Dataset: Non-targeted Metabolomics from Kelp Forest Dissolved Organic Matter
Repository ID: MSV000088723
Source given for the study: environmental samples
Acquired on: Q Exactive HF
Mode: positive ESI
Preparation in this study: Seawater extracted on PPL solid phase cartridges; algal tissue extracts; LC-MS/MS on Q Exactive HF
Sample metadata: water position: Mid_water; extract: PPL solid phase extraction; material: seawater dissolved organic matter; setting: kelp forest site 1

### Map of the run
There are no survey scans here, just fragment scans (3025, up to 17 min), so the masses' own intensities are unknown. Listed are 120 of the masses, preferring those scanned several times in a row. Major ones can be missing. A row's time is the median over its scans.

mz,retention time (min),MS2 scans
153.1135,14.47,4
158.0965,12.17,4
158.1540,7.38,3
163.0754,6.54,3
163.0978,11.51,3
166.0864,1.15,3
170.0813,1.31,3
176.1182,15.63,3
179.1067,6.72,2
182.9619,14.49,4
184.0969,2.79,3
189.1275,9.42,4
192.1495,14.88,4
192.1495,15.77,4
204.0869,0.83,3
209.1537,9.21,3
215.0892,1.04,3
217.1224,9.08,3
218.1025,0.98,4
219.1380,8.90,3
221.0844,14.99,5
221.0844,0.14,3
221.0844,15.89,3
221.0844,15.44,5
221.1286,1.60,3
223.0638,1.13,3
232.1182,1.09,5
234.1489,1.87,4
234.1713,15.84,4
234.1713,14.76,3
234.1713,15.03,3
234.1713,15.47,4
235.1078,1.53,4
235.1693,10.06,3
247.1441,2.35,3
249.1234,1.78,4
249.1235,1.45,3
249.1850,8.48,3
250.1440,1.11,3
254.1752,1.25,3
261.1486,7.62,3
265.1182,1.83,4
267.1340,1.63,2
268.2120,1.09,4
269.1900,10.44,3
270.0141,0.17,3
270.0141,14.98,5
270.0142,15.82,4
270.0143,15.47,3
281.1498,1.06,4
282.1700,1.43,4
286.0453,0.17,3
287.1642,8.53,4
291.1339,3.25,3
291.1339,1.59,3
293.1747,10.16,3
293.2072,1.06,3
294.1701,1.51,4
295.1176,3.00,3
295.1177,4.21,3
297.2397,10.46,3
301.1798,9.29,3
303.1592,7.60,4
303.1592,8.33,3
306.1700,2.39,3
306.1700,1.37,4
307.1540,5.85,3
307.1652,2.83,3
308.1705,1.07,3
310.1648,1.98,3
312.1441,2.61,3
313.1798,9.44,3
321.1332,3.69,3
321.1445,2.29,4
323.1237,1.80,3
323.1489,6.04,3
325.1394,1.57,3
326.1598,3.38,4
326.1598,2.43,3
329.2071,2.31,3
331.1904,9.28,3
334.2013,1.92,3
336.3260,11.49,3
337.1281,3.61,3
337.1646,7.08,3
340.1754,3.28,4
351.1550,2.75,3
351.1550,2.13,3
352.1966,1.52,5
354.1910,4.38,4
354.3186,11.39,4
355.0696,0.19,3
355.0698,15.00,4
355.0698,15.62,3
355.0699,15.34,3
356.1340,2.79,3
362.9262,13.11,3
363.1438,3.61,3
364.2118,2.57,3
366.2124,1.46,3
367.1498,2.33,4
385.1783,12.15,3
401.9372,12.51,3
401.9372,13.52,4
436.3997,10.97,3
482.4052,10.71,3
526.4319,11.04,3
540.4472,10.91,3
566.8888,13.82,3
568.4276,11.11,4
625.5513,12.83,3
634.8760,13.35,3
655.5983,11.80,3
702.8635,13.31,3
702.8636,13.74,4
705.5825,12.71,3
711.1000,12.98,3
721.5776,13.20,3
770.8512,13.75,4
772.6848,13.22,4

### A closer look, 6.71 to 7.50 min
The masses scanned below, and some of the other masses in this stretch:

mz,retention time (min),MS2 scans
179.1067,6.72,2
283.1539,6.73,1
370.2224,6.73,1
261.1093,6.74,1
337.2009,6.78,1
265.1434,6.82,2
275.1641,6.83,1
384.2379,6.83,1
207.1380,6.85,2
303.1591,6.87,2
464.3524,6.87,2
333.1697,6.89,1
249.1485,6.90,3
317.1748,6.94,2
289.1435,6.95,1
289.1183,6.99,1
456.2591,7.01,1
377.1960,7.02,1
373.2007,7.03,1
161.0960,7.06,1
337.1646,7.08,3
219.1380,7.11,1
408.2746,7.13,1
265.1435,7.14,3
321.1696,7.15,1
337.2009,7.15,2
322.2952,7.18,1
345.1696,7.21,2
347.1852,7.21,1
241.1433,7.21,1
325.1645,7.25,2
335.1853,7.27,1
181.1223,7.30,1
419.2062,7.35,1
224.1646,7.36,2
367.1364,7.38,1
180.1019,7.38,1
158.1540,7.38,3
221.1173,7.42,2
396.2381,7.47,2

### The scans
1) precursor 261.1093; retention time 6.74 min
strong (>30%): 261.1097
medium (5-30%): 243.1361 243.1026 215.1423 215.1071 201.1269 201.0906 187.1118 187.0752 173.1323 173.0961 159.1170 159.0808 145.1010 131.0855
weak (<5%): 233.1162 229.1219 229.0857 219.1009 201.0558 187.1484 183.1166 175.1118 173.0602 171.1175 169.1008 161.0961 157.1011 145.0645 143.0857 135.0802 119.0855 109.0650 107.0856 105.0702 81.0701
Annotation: Best ion formula, uncertain: C13H18NaO4+.
Peak formulas, by exact mass:
- 261.1097 precursor
- 233.1162 C12H18NaO3+ (loss of CO)
- 201.0906 C13H13O2+
- 187.1118 C13H15O+
- 187.0752 C12H11O2+
- 175.1118 C12H15O+ (loss of CH3NaO3)
- 173.0961 C12H13O+
- 173.0602 C11H9O2+
- 169.1008 C13H13+
- 161.0961 C11H13O+
- 159.1170 C12H15+
- 159.0808 C11H11O+
- 157.1011 C12H13+
- 145.1010 C11H13+
- 145.0645 C10H9O+
- 143.0857 C11H11+
- 135.0802 C9H11O+
- 131.0855 C10H11+
- 119.0855 C9H11+
- 109.0650 C7H9O+
- 107.0856 C8H11+
- 105.0702 C8H9+
- 81.0701 C6H9+

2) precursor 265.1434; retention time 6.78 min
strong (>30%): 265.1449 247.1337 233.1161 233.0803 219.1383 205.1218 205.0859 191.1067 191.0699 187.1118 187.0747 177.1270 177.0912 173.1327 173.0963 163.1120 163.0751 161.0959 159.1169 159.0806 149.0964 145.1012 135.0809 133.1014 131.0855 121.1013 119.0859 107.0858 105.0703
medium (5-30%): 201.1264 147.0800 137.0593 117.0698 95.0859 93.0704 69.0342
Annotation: Composition C15H21O4+; not identified further.
Peak formulas, by exact mass:
- 265.1449 precursor
- 247.1337 C15H19O3+ (loss of H2O)
- 219.1383 C14H19O2+ (loss of CH2O2)
- 205.0859 C12H13O3+ (loss of C3H8O)
- 191.1067 C12H15O2+ (loss of C3H6O2)
- 191.0699 C11H11O3+ (loss of C4H10O)
- 187.1118 C13H15O+ (loss of C2H6O3)
- 177.1270 C12H17O+ (loss of C3H4O3)
- 177.0912 C11H13O2+ (loss of C4H8O2)
- 173.1327 C13H17+ (loss of C2H4O4)
- 173.0963 C12H13O+ (loss of C3H8O3)
- 163.1120 C11H15O+
- 163.0751 C10H11O2+
- 161.0959 C11H13O+
- 159.1169 C12H15+
- 159.0806 C11H11O+
- 149.0964 C10H13O+
- 147.0800 C10H11O+
- 145.1012 C11H13+
- 137.0593 C8H9O2+
- 135.0809 C9H11O+
- 133.1014 C10H13+
- 131.0855 C10H11+
- 121.1013 C9H13+
- 119.0859 C9H11+
- 117.0698 C9H9+
- 107.0858 C8H11+
- 105.0703 C8H9+
- 95.0859 C7H11+
- 93.0704 C7H9+
- 69.0342 C4H5O+

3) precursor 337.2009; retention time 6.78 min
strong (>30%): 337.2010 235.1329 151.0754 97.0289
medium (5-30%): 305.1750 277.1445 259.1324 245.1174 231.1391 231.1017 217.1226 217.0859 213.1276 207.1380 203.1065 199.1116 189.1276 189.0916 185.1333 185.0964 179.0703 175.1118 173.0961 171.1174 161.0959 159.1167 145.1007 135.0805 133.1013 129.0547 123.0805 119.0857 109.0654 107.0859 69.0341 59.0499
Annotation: C19H29O5+; most likely C19H28O5 as [M+H]+. No structure assigned.
Peak formulas, by exact mass:
- 337.2010 precursor
- 305.1750 C18H25O4+ (loss of CH4O)
- 277.1445 C16H21O4+ (loss of C3H8O)
- 235.1329 C14H19O3+
- 231.1391 C15H19O2+
- 217.1226 C14H17O2+
- 207.1380 C13H19O2+
- 203.1065 C13H15O2+
- 189.1276 C13H17O+
- 189.0916 C12H13O2+
- 185.1333 C14H17+
- 185.0964 C13H13O+
- 179.0703 C10H11O3+
- 175.1118 C12H15O+
- 173.0961 C12H13O+
- 171.1174 C13H15+
- 161.0959 C11H13O+
- 159.1167 C12H15+
- 151.0754 C9H11O2+
- 145.1007 C11H13+
- 135.0805 C9H11O+
- 133.1013 C10H13+
- 129.0547 C6H9O3+
- 123.0805 C8H11O+
- 119.0857 C9H11+
- 109.0654 C7H9O+
- 107.0859 C8H11+
- 97.0289 C5H5O2+
- 69.0341 C4H5O+
- 59.0499 C3H7O+

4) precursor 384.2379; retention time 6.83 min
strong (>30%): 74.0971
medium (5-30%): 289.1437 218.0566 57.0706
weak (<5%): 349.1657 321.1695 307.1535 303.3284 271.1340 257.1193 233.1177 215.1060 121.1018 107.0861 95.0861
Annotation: Best ion formula, uncertain: C20H34NO6+.
Peak formulas, by exact mass:
- 321.1695 C18H25O5+
- 289.1437 C17H21O4+
- 121.1018 C9H13+
- 107.0861 C8H11+
- 57.0706 C4H9+

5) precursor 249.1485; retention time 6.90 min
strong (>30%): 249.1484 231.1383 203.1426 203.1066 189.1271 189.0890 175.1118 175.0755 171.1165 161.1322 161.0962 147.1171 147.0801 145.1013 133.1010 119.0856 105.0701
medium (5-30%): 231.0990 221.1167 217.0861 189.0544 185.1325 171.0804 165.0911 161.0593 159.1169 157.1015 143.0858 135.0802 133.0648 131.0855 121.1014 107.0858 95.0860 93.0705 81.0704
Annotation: C15H21O3+; most likely C15H20O3 as [M+H]+. No structure assigned.
Peak formulas, by exact mass:
- 249.1484 precursor
- 231.1383 C15H19O2+ (loss of H2O)
- 203.1426 C14H19O+ (loss of CH2O2)
- 203.1066 C13H15O2+ (loss of C2H6O)
- 189.1271 C13H17O+ (loss of C2H4O2)
- 185.1325 C14H17+ (loss of CH2O2 + H2O)
- 175.1118 C12H15O+ (loss of C3H6O2)
- 175.0755 C11H11O2+ (loss of C4H10O)
- 171.1165 C13H15+ (loss of C2H6O3)
- 171.0804 C12H11O+
- 165.0911 C10H13O2+ (loss of C5H8O)
- 161.1322 C12H17+ (loss of C3H4O3)
- 161.0962 C11H13O+ (loss of C4H8O2)
- 161.0593 C10H9O2+ (loss of C5H12O)
- 159.1169 C12H15+ (loss of C3H6O3)
- 157.1015 C12H13+ (loss of C3H8O3)
- 147.1171 C11H15+
- 147.0801 C10H11O+
- 145.1013 C11H13+
- 143.0858 C11H11+
- 135.0802 C9H11O+
- 133.1010 C10H13+
- 133.0648 C9H9O+
- 131.0855 C10H11+
- 121.1014 C9H13+
- 119.0856 C9H11+
- 107.0858 C8H11+
- 105.0701 C8H9+
- 95.0860 C7H11+
- 93.0705 C7H9+
- 81.0704 C6H9+

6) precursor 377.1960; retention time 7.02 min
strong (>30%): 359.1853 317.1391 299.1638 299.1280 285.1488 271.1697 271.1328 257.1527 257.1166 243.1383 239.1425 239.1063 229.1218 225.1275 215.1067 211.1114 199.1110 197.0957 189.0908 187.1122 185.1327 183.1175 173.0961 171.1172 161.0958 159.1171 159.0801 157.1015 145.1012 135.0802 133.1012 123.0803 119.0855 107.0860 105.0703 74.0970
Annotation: C21H29O6+; most likely C21H28O6 as [M+H]+. No structure assigned.
Peak formulas, by exact mass:
- 359.1853 C21H27O5+ (loss of H2O)
- 317.1391 C18H21O5+ (loss of C3H8O)
- 299.1280 C18H19O4+
- 285.1488 C18H21O3+ (loss of C3H8O3)
- 271.1697 C18H23O2+
- 271.1328 C17H19O3+
- 243.1383 C16H19O2+
- 225.1275 C16H17O+
- 215.1067 C14H15O2+
- 211.1114 C15H15O+
- 197.0957 C14H13O+
- 189.0908 C12H13O2+
- 187.1122 C13H15O+
- 185.1327 C14H17+
- 183.1175 C14H15+
- 173.0961 C12H13O+
- 171.1172 C13H15+
- 161.0958 C11H13O+
- 159.1171 C12H15+
- 159.0801 C11H11O+
- 157.1015 C12H13+
- 145.1012 C11H13+
- 135.0802 C9H11O+
- 133.1012 C10H13+
- 123.0803 C8H11O+
- 119.0855 C9H11+
- 107.0860 C8H11+
- 105.0703 C8H9+

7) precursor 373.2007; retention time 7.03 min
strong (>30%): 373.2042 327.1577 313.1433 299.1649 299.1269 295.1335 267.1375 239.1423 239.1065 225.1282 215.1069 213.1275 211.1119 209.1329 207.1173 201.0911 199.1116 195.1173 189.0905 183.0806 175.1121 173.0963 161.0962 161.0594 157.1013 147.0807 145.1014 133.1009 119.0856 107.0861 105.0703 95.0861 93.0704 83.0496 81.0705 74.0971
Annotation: C22H29O5+; most likely C22H28O5 as [M+H]+. No structure assigned.
Peak formulas, by exact mass:
- 373.2042 precursor
- 313.1433 C19H21O4+ (loss of C3H8O)
- 299.1649 C19H23O3+ (loss of C3H6O2)
- 295.1335 C19H19O3+
- 239.1065 C16H15O2+
- 225.1282 C16H17O+
- 215.1069 C14H15O2+
- 213.1275 C15H17O+
- 211.1119 C15H15O+
- 209.1329 C16H17+
- 207.1173 C16H15+
- 201.0911 C13H13O2+
- 199.1116 C14H15O+
- 195.1173 C15H15+
- 183.0806 C13H11O+
- 175.1121 C12H15O+
- 173.0963 C12H13O+
- 161.0962 C11H13O+
- 161.0594 C10H9O2+
- 157.1013 C12H13+
- 147.0807 C10H11O+
- 145.1014 C11H13+
- 133.1009 C10H13+
- 119.0856 C9H11+
- 107.0861 C8H11+
- 105.0703 C8H9+
- 95.0861 C7H11+
- 93.0704 C7H9+
- 83.0496 C5H7O+
- 81.0705 C6H9+

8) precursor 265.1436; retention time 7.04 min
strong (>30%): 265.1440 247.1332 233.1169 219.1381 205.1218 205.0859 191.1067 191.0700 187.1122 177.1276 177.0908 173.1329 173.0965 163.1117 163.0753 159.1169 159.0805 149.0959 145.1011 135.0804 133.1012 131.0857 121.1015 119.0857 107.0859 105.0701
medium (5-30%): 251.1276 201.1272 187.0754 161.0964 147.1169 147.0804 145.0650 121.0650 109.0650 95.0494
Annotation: Composition C15H21O4+; not identified further.
Peak formulas, by exact mass:
- 265.1440 precursor
- 251.1276 C14H19O4+ (loss of CH2)
- 247.1332 C15H19O3+ (loss of H2O)
- 233.1169 C14H17O3+ (loss of CH4O)
- 219.1381 C14H19O2+ (loss of CH2O2)
- 205.0859 C12H13O3+ (loss of C3H8O)
- 201.1272 C14H17O+ (loss of CH2O2 + H2O)
- 191.1067 C12H15O2+ (loss of C3H6O2)
- 191.0700 C11H11O3+ (loss of C4H10O)
- 187.1122 C13H15O+ (loss of C2H6O3)
- 187.0754 C12H11O2+
- 177.1276 C12H17O+ (loss of C3H4O3)
- 177.0908 C11H13O2+ (loss of C4H8O2)
- 173.1329 C13H17+ (loss of C2H4O4)
- 173.0965 C12H13O+ (loss of C3H8O3)
- 163.1117 C11H15O+
- 163.0753 C10H11O2+
- 161.0964 C11H13O+
- 159.1169 C12H15+
- 159.0805 C11H11O+
- 149.0959 C10H13O+
- 147.1169 C11H15+
- 147.0804 C10H11O+
- 145.1011 C11H13+
- 145.0650 C10H9O+
- 135.0804 C9H11O+
- 133.1012 C10H13+
- 131.0857 C10H11+
- 121.1015 C9H13+
- 121.0650 C8H9O+
- 119.0857 C9H11+
- 109.0650 C7H9O+
- 107.0859 C8H11+
- 105.0701 C8H9+
- 95.0494 C6H7O+

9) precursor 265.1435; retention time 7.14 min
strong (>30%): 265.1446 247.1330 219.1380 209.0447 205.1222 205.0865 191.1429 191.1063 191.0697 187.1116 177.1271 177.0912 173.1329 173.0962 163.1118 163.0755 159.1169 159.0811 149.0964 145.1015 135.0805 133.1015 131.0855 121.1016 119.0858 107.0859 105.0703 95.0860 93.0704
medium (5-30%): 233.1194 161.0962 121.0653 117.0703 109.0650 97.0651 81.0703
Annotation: Tentatively CC(C(=O)O)=C1CCC2(C)CCC(=O)C(C)C2C1=O or a related isomer (C15H20O4, [M+H]+).
Peak formulas, by exact mass:
- 265.1446 precursor
- 247.1330 C15H19O3+ (loss of H2O)
- 219.1380 C14H19O2+ (loss of CH2O2)
- 205.1222 C13H17O2+ (loss of C2H4O2)
- 205.0865 C12H13O3+ (loss of C3H8O)
- 191.1429 C13H19O+ (loss of C2H2O3)
- 191.1063 C12H15O2+ (loss of C3H6O2)
- 187.1116 C13H15O+ (loss of C2H6O3)
- 177.1271 C12H17O+ (loss of C3H4O3)
- 177.0912 C11H13O2+ (loss of C4H8O2)
- 173.1329 C13H17+ (loss of C2H4O4)
- 173.0962 C12H13O+ (loss of C3H8O3)
- 163.1118 C11H15O+
- 163.0755 C10H11O2+
- 161.0962 C11H13O+
- 159.1169 C12H15+
- 159.0811 C11H11O+
- 149.0964 C10H13O+
- 145.1015 C11H13+
- 135.0805 C9H11O+
- 133.1015 C10H13+
- 131.0855 C10H11+
- 121.1016 C9H13+
- 121.0653 C8H9O+
- 119.0858 C9H11+
- 117.0703 C9H9+
- 109.0650 C7H9O+
- 107.0859 C8H11+
- 105.0703 C8H9+
- 97.0651 C6H9O+
- 95.0860 C7H11+
- 93.0704 C7H9+
- 81.0703 C6H9+

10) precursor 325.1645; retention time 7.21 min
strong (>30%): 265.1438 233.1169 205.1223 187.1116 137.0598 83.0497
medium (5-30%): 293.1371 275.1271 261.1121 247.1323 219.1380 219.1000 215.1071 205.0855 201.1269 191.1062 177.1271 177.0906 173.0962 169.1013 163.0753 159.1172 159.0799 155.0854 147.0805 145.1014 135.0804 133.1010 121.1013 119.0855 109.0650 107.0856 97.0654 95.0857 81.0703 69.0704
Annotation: C17H25O6+; most likely C17H24O6 as [M+H]+. No structure assigned.
Peak formulas, by exact mass:
- 265.1438 C15H21O4+ (loss of C2H4O2)
- 261.1121 C15H17O4+
- 233.1169 C14H17O3+ (loss of C3H8O3)
- 219.1380 C14H19O2+
- 215.1071 C14H15O2+
- 205.1223 C13H17O2+
- 205.0855 C12H13O3+
- 191.1062 C12H15O2+
- 187.1116 C13H15O+
- 177.1271 C12H17O+
- 177.0906 C11H13O2+
- 173.0962 C12H13O+
- 169.1013 C13H13+
- 163.0753 C10H11O2+
- 159.1172 C12H15+
- 159.0799 C11H11O+
- 155.0854 C12H11+
- 147.0805 C10H11O+
- 145.1014 C11H13+
- 137.0598 C8H9O2+
- 135.0804 C9H11O+
- 133.1010 C10H13+
- 121.1013 C9H13+
- 119.0855 C9H11+
- 109.0650 C7H9O+
- 107.0856 C8H11+
- 97.0654 C6H9O+
- 95.0857 C7H11+
- 83.0497 C5H7O+
- 81.0703 C6H9+
- 69.0704 C5H9+

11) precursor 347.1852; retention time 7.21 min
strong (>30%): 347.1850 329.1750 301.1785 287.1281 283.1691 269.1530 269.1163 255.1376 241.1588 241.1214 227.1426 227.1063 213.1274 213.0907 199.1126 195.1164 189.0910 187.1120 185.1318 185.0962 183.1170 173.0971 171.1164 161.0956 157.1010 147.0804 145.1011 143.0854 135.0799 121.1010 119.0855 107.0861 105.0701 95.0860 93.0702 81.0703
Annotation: Composition C20H27O5+; not identified further.
Peak formulas, by exact mass:
- 347.1850 precursor
- 329.1750 C20H25O4+ (loss of H2O)
- 287.1281 C17H19O4+ (loss of C3H8O)
- 283.1691 C19H23O2+ (loss of CH2O2 + H2O)
- 241.1588 C17H21O+
- 227.1063 C15H15O2+
- 213.1274 C15H17O+
- 213.0907 C14H13O2+
- 199.1126 C14H15O+
- 195.1164 C15H15+
- 189.0910 C12H13O2+
- 187.1120 C13H15O+
- 185.0962 C13H13O+
- 183.1170 C14H15+
- 173.0971 C12H13O+
- 171.1164 C13H15+
- 161.0956 C11H13O+
- 157.1010 C12H13+
- 147.0804 C10H11O+
- 145.1011 C11H13+
- 143.0854 C11H11+
- 135.0799 C9H11O+
- 121.1010 C9H13+
- 119.0855 C9H11+
- 107.0861 C8H11+
- 105.0701 C8H9+
- 95.0860 C7H11+
- 93.0702 C7H9+
- 81.0703 C6H9+

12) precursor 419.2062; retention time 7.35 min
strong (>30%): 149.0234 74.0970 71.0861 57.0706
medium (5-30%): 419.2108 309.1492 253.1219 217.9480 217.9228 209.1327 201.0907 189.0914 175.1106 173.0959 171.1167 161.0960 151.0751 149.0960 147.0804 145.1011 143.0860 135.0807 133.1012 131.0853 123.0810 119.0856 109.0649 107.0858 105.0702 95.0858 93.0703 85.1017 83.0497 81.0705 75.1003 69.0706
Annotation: Composition C23H31O7+; not identified further.
Peak formulas, by exact mass:
- 419.2108 precursor
- 309.1492 C20H21O3+
- 209.1327 C16H17+
- 201.0907 C13H13O2+
- 189.0914 C12H13O2+
- 173.0959 C12H13O+
- 171.1167 C13H15+
- 161.0960 C11H13O+
- 151.0751 C9H11O2+
- 149.0960 C10H13O+
- 149.0234 C8H5O3+
- 147.0804 C10H11O+
- 145.1011 C11H13+
- 143.0860 C11H11+
- 135.0807 C9H11O+
- 133.1012 C10H13+
- 131.0853 C10H11+
- 123.0810 C8H11O+
- 119.0856 C9H11+
- 109.0649 C7H9O+
- 107.0858 C8H11+
- 105.0702 C8H9+
- 95.0858 C7H11+
- 93.0703 C7H9+
- 85.1017 C6H13+
- 83.0497 C5H7O+
- 81.0705 C6H9+
- 71.0861 C5H11+
- 69.0706 C5H9+
- 57.0706 C4H9+

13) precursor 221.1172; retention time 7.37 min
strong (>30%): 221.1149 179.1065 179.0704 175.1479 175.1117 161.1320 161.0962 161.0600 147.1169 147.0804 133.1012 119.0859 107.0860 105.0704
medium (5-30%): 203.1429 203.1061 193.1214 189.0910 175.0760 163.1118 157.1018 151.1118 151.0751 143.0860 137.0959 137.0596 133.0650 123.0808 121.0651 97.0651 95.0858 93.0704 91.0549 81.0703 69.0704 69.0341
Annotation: Losses from the precursor: C2H2O to 179.1065, C3H6 to 179.0704, CH2O2 to 175.1117, C2H4O2 to 161.0962. By mass alone: 163.1118 C11H15O+, 157.1018 C12H13+, 151.1118 C10H15O+, 147.1169 C11H15+, 147.0804 C10H11O+, 143.0860 C11H11+, 133.1012 C10H13+, 123.0808 C8H11O+, 121.0651 C8H9O+, 119.0859 C9H11+, 107.0860 C8H11+, 105.0704 C8H9+, 97.0651 C6H9O+, 95.0858 C7H11+, 93.0704 C7H9+, 91.0549 C7H7+, 81.0703 C6H9+, 69.0704 C5H9+, 69.0341 C4H5O+.

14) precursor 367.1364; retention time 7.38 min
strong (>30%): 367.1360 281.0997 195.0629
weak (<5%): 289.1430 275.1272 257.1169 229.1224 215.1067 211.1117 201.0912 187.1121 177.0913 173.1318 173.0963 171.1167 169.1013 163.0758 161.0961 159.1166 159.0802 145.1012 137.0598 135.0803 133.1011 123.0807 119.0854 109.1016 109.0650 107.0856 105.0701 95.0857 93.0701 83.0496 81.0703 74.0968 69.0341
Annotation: Best ion formula, uncertain: C16H24NaO8+.
Peak formulas, by exact mass:
- 367.1360 precursor
- 281.0997 C12H18NaO6+ (loss of C4H6O2)
- 229.1224 C15H17O2+
- 215.1067 C14H15O2+
- 211.1117 C15H15O+
- 201.0912 C13H13O2+
- 195.0629 C8H12NaO4+
- 187.1121 C13H15O+
- 177.0913 C11H13O2+
- 173.0963 C12H13O+
- 171.1167 C13H15+
- 169.1013 C13H13+
- 163.0758 C10H11O2+
- 161.0961 C11H13O+
- 159.1166 C12H15+
- 159.0802 C11H11O+
- 145.1012 C11H13+
- 137.0598 C8H9O2+
- 135.0803 C9H11O+
- 133.1011 C10H13+
- 123.0807 C8H11O+
- 119.0854 C9H11+
- 109.1016 C8H13+
- 109.0650 C7H9O+
- 107.0856 C8H11+
- 105.0701 C8H9+
- 95.0857 C7H11+
- 93.0701 C7H9+
- 83.0496 C5H7O+
- 81.0703 C6H9+
- 69.0341 C4H5O+

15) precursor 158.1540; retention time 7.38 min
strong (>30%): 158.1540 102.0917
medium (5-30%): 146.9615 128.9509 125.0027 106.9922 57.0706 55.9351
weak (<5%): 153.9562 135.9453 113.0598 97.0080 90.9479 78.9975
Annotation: C9H20NO+; most likely C9H19NO as [M+H]+. No structure assigned.
Peak formulas, by exact mass:
- 158.1540 precursor
- 102.0917 C5H12NO+ (loss of C4H8)
- 57.0706 C4H9+
Structure candidates for C9H19NO [M+H]+, most likely first:
- 3-methyl-N-(2-methylpropyl)butanamide, CC(C)CNC(=O)CC(C)C 0.06
- N-(2-methylpropyl)pentanamide, CCCCC(=O)NCC(C)C 0.06
- N,N-dibutylformamide, CCCCN(C=O)CCCC 0.05
- not listed 0.83

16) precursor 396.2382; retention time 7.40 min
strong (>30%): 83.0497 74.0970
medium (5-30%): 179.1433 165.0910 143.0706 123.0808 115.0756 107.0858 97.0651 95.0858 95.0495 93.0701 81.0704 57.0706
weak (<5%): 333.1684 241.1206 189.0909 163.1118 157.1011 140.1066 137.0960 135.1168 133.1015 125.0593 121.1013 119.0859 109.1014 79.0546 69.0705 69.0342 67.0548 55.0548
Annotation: Best ion formula, uncertain: C21H34NO6+.
Peak formulas, by exact mass:
- 179.1433 C12H19O+
- 165.0910 C10H13O2+
- 143.0706 C7H11O3+
- 140.1066 C8H14NO+
- 123.0808 C8H11O+
- 121.1013 C9H13+
- 119.0859 C9H11+
- 115.0756 C6H11O2+
- 107.0858 C8H11+
- 97.0651 C6H9O+
- 95.0858 C7H11+
- 95.0495 C6H7O+
- 93.0701 C7H9+
- 83.0497 C5H7O+
- 81.0704 C6H9+
- 74.0970 C4H12N+
- 57.0706 C4H9+

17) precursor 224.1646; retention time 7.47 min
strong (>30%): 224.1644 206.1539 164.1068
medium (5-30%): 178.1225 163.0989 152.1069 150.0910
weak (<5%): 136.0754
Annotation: C13H22NO2+; most likely C13H21NO2 as [M+H]+. No structure assigned.
Peak formulas, by exact mass:
- 224.1644 precursor
- 206.1539 C13H20NO+ (loss of H2O)
- 178.1225 C11H16NO+ (loss of C2H6O)
- 164.1068 C10H14NO+ (loss of C3H8O)
- 152.1069 C9H14NO+ (loss of C4H8O)
- 150.0910 C9H12NO+ (loss of C4H10O)
- 136.0754 C8H10NO+ (loss of C5H12O)

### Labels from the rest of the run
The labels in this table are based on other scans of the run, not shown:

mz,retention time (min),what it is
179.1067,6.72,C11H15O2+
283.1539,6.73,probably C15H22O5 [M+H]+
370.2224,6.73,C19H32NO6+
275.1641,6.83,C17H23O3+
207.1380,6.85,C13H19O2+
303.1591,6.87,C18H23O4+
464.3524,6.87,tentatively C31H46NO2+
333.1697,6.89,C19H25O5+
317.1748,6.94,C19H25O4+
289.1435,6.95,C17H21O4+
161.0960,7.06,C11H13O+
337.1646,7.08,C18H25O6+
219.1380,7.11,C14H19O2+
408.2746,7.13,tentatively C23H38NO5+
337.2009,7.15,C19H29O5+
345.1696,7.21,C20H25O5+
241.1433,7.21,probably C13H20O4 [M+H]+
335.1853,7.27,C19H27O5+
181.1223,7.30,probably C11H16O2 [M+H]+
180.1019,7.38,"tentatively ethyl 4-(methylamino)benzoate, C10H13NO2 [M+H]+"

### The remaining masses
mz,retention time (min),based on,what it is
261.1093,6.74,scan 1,tentatively C13H18NaO4+
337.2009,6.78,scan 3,probably C19H28O5 [M+H]+
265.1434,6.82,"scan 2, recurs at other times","C15H21O4+ (perhaps background, or a peak's tail)"
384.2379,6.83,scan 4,tentatively C20H34NO6+
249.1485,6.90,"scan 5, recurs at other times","probably C15H20O3 [M+H]+ (perhaps background, or a peak's tail)"
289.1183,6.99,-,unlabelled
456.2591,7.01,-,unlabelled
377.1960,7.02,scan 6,probably C21H28O6 [M+H]+
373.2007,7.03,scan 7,probably C22H28O5 [M+H]+
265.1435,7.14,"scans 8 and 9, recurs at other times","tentatively CC(C(=O)O)=C1CCC2(C)CCC(=O)C(C)C2C1=O or an isomer, C15H20O4 [M+H]+ (perhaps background, or a peak's tail)"
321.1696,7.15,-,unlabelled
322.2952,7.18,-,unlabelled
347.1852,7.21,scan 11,C20H27O5+
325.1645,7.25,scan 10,probably C17H24O6 [M+H]+
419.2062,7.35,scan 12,C23H31O7+
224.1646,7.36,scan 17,probably C13H21NO2 [M+H]+
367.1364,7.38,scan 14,tentatively C16H24NaO8+
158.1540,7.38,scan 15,probably C9H19NO [M+H]+
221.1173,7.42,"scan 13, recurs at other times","unlabelled (perhaps background, or a peak's tail)"
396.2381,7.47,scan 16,tentatively C21H34NO6+